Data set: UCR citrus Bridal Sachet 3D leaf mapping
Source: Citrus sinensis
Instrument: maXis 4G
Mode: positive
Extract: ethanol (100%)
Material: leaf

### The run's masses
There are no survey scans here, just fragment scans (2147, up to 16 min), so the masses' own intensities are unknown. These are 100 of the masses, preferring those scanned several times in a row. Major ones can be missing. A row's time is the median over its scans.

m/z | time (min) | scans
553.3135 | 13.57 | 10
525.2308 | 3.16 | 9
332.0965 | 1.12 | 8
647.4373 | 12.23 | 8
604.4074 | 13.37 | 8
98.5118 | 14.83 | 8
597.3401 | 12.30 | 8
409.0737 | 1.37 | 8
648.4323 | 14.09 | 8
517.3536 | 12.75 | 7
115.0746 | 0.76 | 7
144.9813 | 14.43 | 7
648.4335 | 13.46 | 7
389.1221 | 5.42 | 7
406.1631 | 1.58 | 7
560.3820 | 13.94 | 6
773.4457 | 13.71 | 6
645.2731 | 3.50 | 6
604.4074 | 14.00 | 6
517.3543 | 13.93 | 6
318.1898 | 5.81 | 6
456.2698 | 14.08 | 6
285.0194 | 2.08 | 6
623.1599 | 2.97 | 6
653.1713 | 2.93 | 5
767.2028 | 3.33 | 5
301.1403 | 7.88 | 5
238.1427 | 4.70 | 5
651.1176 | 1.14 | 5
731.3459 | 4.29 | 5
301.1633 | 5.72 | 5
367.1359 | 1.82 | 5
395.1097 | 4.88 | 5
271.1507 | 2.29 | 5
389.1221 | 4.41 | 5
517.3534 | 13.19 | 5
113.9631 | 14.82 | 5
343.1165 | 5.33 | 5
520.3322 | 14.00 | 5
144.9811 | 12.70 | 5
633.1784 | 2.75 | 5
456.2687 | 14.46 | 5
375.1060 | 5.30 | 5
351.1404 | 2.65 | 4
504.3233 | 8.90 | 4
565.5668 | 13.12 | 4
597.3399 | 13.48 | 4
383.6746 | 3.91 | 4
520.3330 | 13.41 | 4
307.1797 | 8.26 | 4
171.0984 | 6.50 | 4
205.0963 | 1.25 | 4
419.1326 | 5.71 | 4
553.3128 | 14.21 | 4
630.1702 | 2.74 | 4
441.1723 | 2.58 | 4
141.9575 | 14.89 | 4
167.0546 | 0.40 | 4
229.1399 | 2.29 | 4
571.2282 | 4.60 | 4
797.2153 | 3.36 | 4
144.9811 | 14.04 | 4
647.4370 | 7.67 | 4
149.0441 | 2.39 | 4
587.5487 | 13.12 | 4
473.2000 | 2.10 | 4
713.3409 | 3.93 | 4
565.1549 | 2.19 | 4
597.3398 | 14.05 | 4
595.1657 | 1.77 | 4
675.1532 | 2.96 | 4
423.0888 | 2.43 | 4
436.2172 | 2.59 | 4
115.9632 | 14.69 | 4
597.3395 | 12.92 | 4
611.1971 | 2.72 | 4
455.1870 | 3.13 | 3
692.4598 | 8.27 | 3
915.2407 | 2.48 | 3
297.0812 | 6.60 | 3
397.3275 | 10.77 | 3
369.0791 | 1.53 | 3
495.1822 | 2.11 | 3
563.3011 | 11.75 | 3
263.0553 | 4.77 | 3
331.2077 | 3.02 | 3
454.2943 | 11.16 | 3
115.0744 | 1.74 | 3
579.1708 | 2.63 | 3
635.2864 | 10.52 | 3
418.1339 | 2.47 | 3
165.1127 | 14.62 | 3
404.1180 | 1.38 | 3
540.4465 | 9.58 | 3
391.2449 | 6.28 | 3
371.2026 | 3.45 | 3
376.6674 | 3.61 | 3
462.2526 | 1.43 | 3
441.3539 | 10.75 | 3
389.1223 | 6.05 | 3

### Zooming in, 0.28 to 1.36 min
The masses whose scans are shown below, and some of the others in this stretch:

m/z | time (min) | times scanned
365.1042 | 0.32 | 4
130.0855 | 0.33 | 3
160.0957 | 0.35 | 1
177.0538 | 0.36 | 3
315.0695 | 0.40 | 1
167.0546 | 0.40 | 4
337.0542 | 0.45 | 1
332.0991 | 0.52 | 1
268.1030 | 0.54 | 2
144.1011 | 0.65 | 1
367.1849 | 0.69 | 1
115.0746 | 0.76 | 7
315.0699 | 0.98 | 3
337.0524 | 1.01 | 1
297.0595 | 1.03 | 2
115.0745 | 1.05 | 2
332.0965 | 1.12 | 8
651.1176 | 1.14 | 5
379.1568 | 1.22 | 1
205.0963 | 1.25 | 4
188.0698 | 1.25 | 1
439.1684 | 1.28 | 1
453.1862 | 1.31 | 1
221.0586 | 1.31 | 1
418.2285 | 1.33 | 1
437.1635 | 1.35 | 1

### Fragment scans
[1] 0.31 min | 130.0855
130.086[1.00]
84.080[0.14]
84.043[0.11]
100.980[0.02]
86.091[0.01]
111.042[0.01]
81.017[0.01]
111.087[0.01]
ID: Ion C6H12NO2+, likely [M+H]+ of C6H11NO2; structure open. Estimated probability 0.93.
Ranked candidates for C6H11NO2 [M+H]+:
Pipecolic acid, O=C(O)C1CCCCN1 (0.17)
2-imino-3-methylpentanoic acid, CCC(C)C(=N)C(=O)O (0.03)
2-iminohexanoic acid, CCCCC(=N)C(=O)O (0.03)
none of these (0.77)
Peak assignments:
m/z 130.086 precursor
m/z 84.080 C5H10N+
m/z 84.043 C4H6NO+

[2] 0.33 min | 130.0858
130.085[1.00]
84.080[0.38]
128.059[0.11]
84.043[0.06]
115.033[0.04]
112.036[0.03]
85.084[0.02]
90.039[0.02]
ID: Ion C6H12NO2+, likely [M+H]+ of C6H11NO2; structure open. This scan alone may not settle the call. Estimated probability 0.73.
Ranked candidates for C6H11NO2 [M+H]+:
cycloleucine, NC1(C(=O)O)CCCC1 (0.32)
none of these (0.68)
Peak assignments:
m/z 130.085 precursor
m/z 84.080 C5H10N+
m/z 84.043 C4H6NO+

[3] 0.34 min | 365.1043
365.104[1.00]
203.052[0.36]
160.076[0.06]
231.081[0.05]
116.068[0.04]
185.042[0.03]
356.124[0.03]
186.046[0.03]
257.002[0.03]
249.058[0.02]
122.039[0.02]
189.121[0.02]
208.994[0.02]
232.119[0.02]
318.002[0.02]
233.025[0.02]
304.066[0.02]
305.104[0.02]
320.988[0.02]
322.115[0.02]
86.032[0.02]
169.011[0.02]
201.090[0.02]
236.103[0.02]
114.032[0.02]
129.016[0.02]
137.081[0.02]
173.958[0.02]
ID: The ion is C12H22NaO11+. This scan alone may not settle the call. Estimated probability 0.95.
Peak assignments:
m/z 365.104 precursor
m/z 305.104 C9H21O11+
m/z 233.025 C6H10NaO8+
m/z 231.081 C8H16NaO6+
m/z 208.994 C5H5O9+
m/z 203.052 C6H12NaO6+
m/z 185.042 C6H10NaO5+
m/z 169.011 C5H6NaO5+
m/z 137.081 C5H13O4+

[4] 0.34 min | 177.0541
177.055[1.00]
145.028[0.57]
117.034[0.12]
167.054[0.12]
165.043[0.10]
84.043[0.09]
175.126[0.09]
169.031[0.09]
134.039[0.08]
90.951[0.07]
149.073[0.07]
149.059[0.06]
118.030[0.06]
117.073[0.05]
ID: Ion C10H9O3+, likely [M+H]+ of C10H8O3; structure open. Estimated probability 0.87.
Peak assignments:
m/z 177.055 precursor
m/z 149.059 C9H9O2+
m/z 145.028 C9H5O2+
m/z 117.034 C8H5O+

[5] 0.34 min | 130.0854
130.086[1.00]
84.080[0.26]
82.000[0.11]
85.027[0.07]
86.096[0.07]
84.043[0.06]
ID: Ion C6H12NO2+, likely [M+H]+ of C6H11NO2; structure open. Estimated probability 0.89.
Ranked candidates for C6H11NO2 [M+H]+:
Pipecolic acid, O=C(O)C1CCCCN1 (0.19)
N-Methyl-L-proline, CN1CCCC1C(=O)O (0.05)
cycloleucine, NC1(C(=O)O)CCCC1 (0.03)
none of these (0.73)
Peak assignments:
m/z 130.086 precursor
m/z 86.096 C5H12N+
m/z 85.027 C4H5O2+
m/z 84.080 C5H10N+
m/z 84.043 C4H6NO+

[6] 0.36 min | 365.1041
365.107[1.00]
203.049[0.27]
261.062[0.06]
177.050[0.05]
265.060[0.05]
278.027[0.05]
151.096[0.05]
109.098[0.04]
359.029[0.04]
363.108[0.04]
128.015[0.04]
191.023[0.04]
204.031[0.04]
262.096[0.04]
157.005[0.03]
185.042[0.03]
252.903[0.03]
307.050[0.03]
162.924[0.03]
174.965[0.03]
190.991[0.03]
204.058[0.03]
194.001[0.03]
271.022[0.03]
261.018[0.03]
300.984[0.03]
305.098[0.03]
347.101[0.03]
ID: The ion is C12H22NaO11+. This scan alone may not settle the call.

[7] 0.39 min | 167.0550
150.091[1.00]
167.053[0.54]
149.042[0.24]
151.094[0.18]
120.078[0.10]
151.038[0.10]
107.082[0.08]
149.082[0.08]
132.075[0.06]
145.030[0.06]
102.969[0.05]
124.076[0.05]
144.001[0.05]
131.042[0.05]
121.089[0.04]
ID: Tentative composition C5H11O6+. This scan alone may not settle the call. Some main peaks are unassigned, so the spectrum may be mixed.

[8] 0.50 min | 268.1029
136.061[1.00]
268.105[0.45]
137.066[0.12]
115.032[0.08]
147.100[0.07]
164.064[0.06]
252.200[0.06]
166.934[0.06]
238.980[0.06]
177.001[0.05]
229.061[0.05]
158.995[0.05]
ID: Ion C10H14N5O4+, likely [M+H]+ of C10H13N5O4; structure open. This scan alone may not settle the call. Estimated probability 0.83.
Ranked candidates for C10H13N5O4 [M+H]+:
Adenosine, Nc1ncnc2c1ncn2C1OC(CO)C(O)C1O (0.19)
2-(6-aminopurin-9-yl)-5-methoxyoxolane-3,4-diol, COC1OC(n2cnc3c(N)ncnc32)C(O)C1O (0.09)
none of these (0.72)
Peak assignments:
m/z 268.105 precursor
m/z 136.061 C5H6N5+

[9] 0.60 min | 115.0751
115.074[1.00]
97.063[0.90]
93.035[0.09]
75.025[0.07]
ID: Ion C6H11O2+, likely [M+H]+ of C6H10O2; structure open. Estimated probability 0.84.
Ranked candidates for C6H10O2 [M+H]+:
Gamma-Caprolactone, CCC1CCC(=O)O1 (0.13)
none of these (0.87)
Peak assignments:
m/z 115.074 precursor
m/z 97.063 C6H9O+

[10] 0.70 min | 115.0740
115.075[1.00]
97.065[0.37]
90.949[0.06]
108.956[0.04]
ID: Tentative composition C6H11O2+. Estimated probability 0.81.
Peak assignments:
m/z 115.075 precursor
m/z 97.065 C6H9O+

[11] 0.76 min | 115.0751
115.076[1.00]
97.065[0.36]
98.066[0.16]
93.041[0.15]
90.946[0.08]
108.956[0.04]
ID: The ion is C6H11O2+. This scan alone may not settle the call.

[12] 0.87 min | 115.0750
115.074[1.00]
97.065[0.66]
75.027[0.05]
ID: Ion C6H11O2+, likely [M+H]+ of C6H10O2; structure open. Estimated probability 0.87.
Ranked candidates for C6H10O2 [M+H]+:
Gamma-Caprolactone, CCC1CCC(=O)O1 (0.11)
none of these (0.89)
Peak assignments:
m/z 115.074 precursor
m/z 97.065 C6H9O+

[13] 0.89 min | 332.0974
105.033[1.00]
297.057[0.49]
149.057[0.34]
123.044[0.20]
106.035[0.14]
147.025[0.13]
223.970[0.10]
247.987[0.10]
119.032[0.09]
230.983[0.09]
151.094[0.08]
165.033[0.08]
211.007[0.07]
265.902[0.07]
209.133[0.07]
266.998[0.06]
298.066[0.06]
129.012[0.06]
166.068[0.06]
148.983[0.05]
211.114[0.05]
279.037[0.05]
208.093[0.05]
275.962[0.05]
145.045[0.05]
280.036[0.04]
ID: Ion C13H18NO9+, likely [M+NH4]+ of C13H14O9; structure open. This scan alone may not settle the call. Estimated probability 0.91.
Peak assignments:
m/z 297.057 C13H13O8+
m/z 211.007 C5H7O9+
m/z 123.044 C7H7O2+
m/z 105.033 C7H5O+

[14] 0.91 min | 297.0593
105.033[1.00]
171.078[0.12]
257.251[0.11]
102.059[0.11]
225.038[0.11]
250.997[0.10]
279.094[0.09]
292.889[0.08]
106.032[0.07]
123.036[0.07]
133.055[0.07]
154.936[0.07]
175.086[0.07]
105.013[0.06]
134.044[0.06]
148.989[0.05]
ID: Ion C13H13O8+, likely [M+H]+ of C13H12O8; structure open. This scan alone may not settle the call. Estimated probability 0.72.
Ranked candidates for C13H12O8 [M+H]+:
2-(2-benzoyloxy-2-oxoethyl)-2-hydroxybutanedioic acid, O=C(O)CC(O)(CC(=O)OC(=O)c1ccccc1)C(=O)O (0.08)
2-benzoyloxypropane-1,2,3-tricarboxylic acid, O=C(O)CC(CC(=O)O)(OC(=O)c1ccccc1)C(=O)O (0.05)
none of these (0.87)
Peak assignments:
m/z 225.038 C10H9O6+
m/z 105.033 C7H5O+

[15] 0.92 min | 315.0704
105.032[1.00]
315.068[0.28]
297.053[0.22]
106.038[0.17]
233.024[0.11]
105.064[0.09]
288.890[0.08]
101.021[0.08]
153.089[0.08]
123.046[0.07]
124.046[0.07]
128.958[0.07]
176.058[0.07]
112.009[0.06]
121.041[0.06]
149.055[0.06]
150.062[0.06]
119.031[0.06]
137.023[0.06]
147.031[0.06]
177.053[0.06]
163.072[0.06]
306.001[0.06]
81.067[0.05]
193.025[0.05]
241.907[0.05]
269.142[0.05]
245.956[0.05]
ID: The ion is C13H15O9+. This ion alone may not settle the call. Estimated probability 0.96.
Peak assignments:
m/z 315.068 precursor
m/z 177.053 C10H9O3+
m/z 153.089 C9H13O2+
m/z 137.023 C7H5O3+
m/z 105.032 C7H5O+
m/z 101.021 C4H5O3+

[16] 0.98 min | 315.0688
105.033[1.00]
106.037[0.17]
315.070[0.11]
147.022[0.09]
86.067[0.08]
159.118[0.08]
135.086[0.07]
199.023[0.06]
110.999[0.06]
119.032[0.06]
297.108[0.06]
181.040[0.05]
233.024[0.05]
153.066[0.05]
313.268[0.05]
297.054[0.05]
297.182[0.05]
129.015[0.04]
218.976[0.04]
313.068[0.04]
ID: [M+H]+ of C13H14O9; best candidate, uncertain: 2-benzoyloxy-3,4,5-trihydroxyhexanedioic acid, O=C(OC(C(=O)O)C(O)C(O)C(O)C(=O)O)c1ccccc1. This scan alone may not settle the call. Estimated probability 0.59.
Ranked candidates for C13H14O9 [M+H]+:
2-benzoyloxy-3,4,5-trihydroxyhexanedioic acid, O=C(OC(C(=O)O)C(O)C(O)C(O)C(=O)O)c1ccccc1 (0.59)
none of these (0.41)
Peak assignments:
m/z 199.023 C8H7O6+
m/z 105.033 C7H5O+

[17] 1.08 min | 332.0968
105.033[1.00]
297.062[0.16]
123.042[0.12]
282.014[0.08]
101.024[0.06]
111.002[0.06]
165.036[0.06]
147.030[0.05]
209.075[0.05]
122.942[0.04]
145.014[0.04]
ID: [M+NH4]+ of C13H14O9; best candidate, uncertain: 2-benzoyloxy-3,4,5-trihydroxyhexanedioic acid, O=C(OC(C(=O)O)C(O)C(O)C(O)C(=O)O)c1ccccc1. Estimated probability 0.54.
Ranked candidates for C13H14O9 [M+NH4]+:
2-benzoyloxy-3,4,5-trihydroxyhexanedioic acid, O=C(OC(C(=O)O)C(O)C(O)C(O)C(=O)O)c1ccccc1 (0.54)
none of these (0.46)
Peak assignments:
m/z 297.062 C13H13O8+
m/z 105.033 C7H5O+
m/z 101.024 C4H5O3+

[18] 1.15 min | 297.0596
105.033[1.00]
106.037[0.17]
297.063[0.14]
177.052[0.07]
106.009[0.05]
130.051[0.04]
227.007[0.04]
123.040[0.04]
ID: Appears at about the same time as scan 16, and together they fit one molecule, C13H14O9, as [M+H]+ there and [M+H-H2O]+ here. That would make the ion C13H13O8+.
Peak assignments:
m/z 297.063 precursor
m/z 177.052 C10H9O3+
m/z 105.033 C7H5O+

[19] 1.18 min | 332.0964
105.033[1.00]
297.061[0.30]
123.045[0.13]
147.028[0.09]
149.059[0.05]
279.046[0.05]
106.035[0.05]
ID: Ion C13H18NO9+, likely [M+NH4]+ of C13H14O9; structure open. Estimated probability 0.99.
Ranked candidates for C13H14O9 [M+NH4]+:
2-benzoyloxy-3,4,5-trihydroxyhexanedioic acid, O=C(OC(C(=O)O)C(O)C(O)C(O)C(=O)O)c1ccccc1 (0.50)
O=C(OC(C(O)C(=O)O)C(O)C(O)C(=O)O)c1ccccc1 (in silico) (0.04)
none of these (0.46)
Peak assignments:
m/z 297.061 C13H13O8+
m/z 149.059 C9H9O2+
m/z 147.028 C5H7O5+
m/z 123.045 C7H7O2+
m/z 105.033 C7H5O+

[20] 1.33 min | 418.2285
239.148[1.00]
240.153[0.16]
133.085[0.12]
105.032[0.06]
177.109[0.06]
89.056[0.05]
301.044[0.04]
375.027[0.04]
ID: Ion C16H36NO11+, likely [M+NH4]+ of C16H32O11; structure open. Estimated probability 0.94.
Ranked candidates for C16H32O11 [M+NH4]+:
OCCOCCOCCOCCOCCOC1OC(CO)C(O)C(O)C1O (in silico) (0.20)
none of these (0.80)
Peak assignments:
m/z 239.148 C10H23O6+
m/z 133.085 C6H13O3+
m/z 105.032 C7H5O+

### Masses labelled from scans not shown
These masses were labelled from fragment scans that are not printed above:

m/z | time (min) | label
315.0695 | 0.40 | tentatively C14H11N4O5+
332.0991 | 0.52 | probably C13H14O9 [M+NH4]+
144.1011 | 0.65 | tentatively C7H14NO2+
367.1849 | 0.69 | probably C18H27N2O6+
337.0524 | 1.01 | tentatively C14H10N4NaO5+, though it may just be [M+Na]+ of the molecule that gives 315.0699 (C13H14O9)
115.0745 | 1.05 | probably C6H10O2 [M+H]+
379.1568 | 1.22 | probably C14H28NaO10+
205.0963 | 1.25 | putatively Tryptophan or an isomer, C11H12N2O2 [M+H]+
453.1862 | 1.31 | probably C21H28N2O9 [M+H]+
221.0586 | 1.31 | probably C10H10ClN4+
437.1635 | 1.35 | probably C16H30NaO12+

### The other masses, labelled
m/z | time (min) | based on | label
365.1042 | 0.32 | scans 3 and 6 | probably C12H22NaO11+
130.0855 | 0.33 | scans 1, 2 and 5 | probably C6H11NO2 [M+H]+
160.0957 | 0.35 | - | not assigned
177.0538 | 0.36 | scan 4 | probably C10H8O3 [M+H]+
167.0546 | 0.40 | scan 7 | tentatively C5H11O6+ (the spectrum may be mixed)
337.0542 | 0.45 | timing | probably [M+Na]+ of the molecule that gives 332.0991 (C13H14O9)
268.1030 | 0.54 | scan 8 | probably C10H13N5O4 [M+H]+
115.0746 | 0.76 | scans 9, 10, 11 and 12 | probably C6H10O2 [M+H]+
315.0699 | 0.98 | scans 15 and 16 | tentatively 2-benzoyloxy-3,4,5-trihydroxyhexanedioic acid, C13H14O9 [M+H]+
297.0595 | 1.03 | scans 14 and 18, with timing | probably [M+H-H2O]+ of the molecule that gives 315.0699 (C13H14O9)
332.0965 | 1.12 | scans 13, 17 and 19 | tentatively 2-benzoyloxy-3,4,5-trihydroxyhexanedioic acid, C13H14O9 [M+NH4]+
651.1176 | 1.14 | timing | probably [2M+Na]+ of the molecule that gives 332.0965 (C13H14O9)
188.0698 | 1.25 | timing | probably [M+H-NH3]+ of the molecule that gives 205.0963 (putatively Tryptophan or an isomer)
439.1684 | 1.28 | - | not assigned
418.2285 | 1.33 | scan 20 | probably C16H32O11 [M+NH4]+

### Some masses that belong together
- At 0.52 min, 2 masses probably come from one molecule, C13H14O9: 332.0991 [M+NH4]+ and 337.0542 [M+Na]+.
- At 0.98 min, 2 masses probably come from one molecule, tentatively 2-benzoyloxy-3,4,5-trihydroxyhexanedioic acid (C13H14O9): 315.0699 [M+H]+ and 297.0595 [M+H-H2O]+.
- At 1.12 min, 2 masses probably come from one molecule, tentatively 2-benzoyloxy-3,4,5-trihydroxyhexanedioic acid (C13H14O9): 332.0965 [M+NH4]+ and 651.1176 [2M+Na]+.
- At 1.25 min, 2 masses probably come from one molecule, putatively Tryptophan or an isomer (C11H12N2O2): 205.0963 [M+H]+ and 188.0698 [M+H-NH3]+.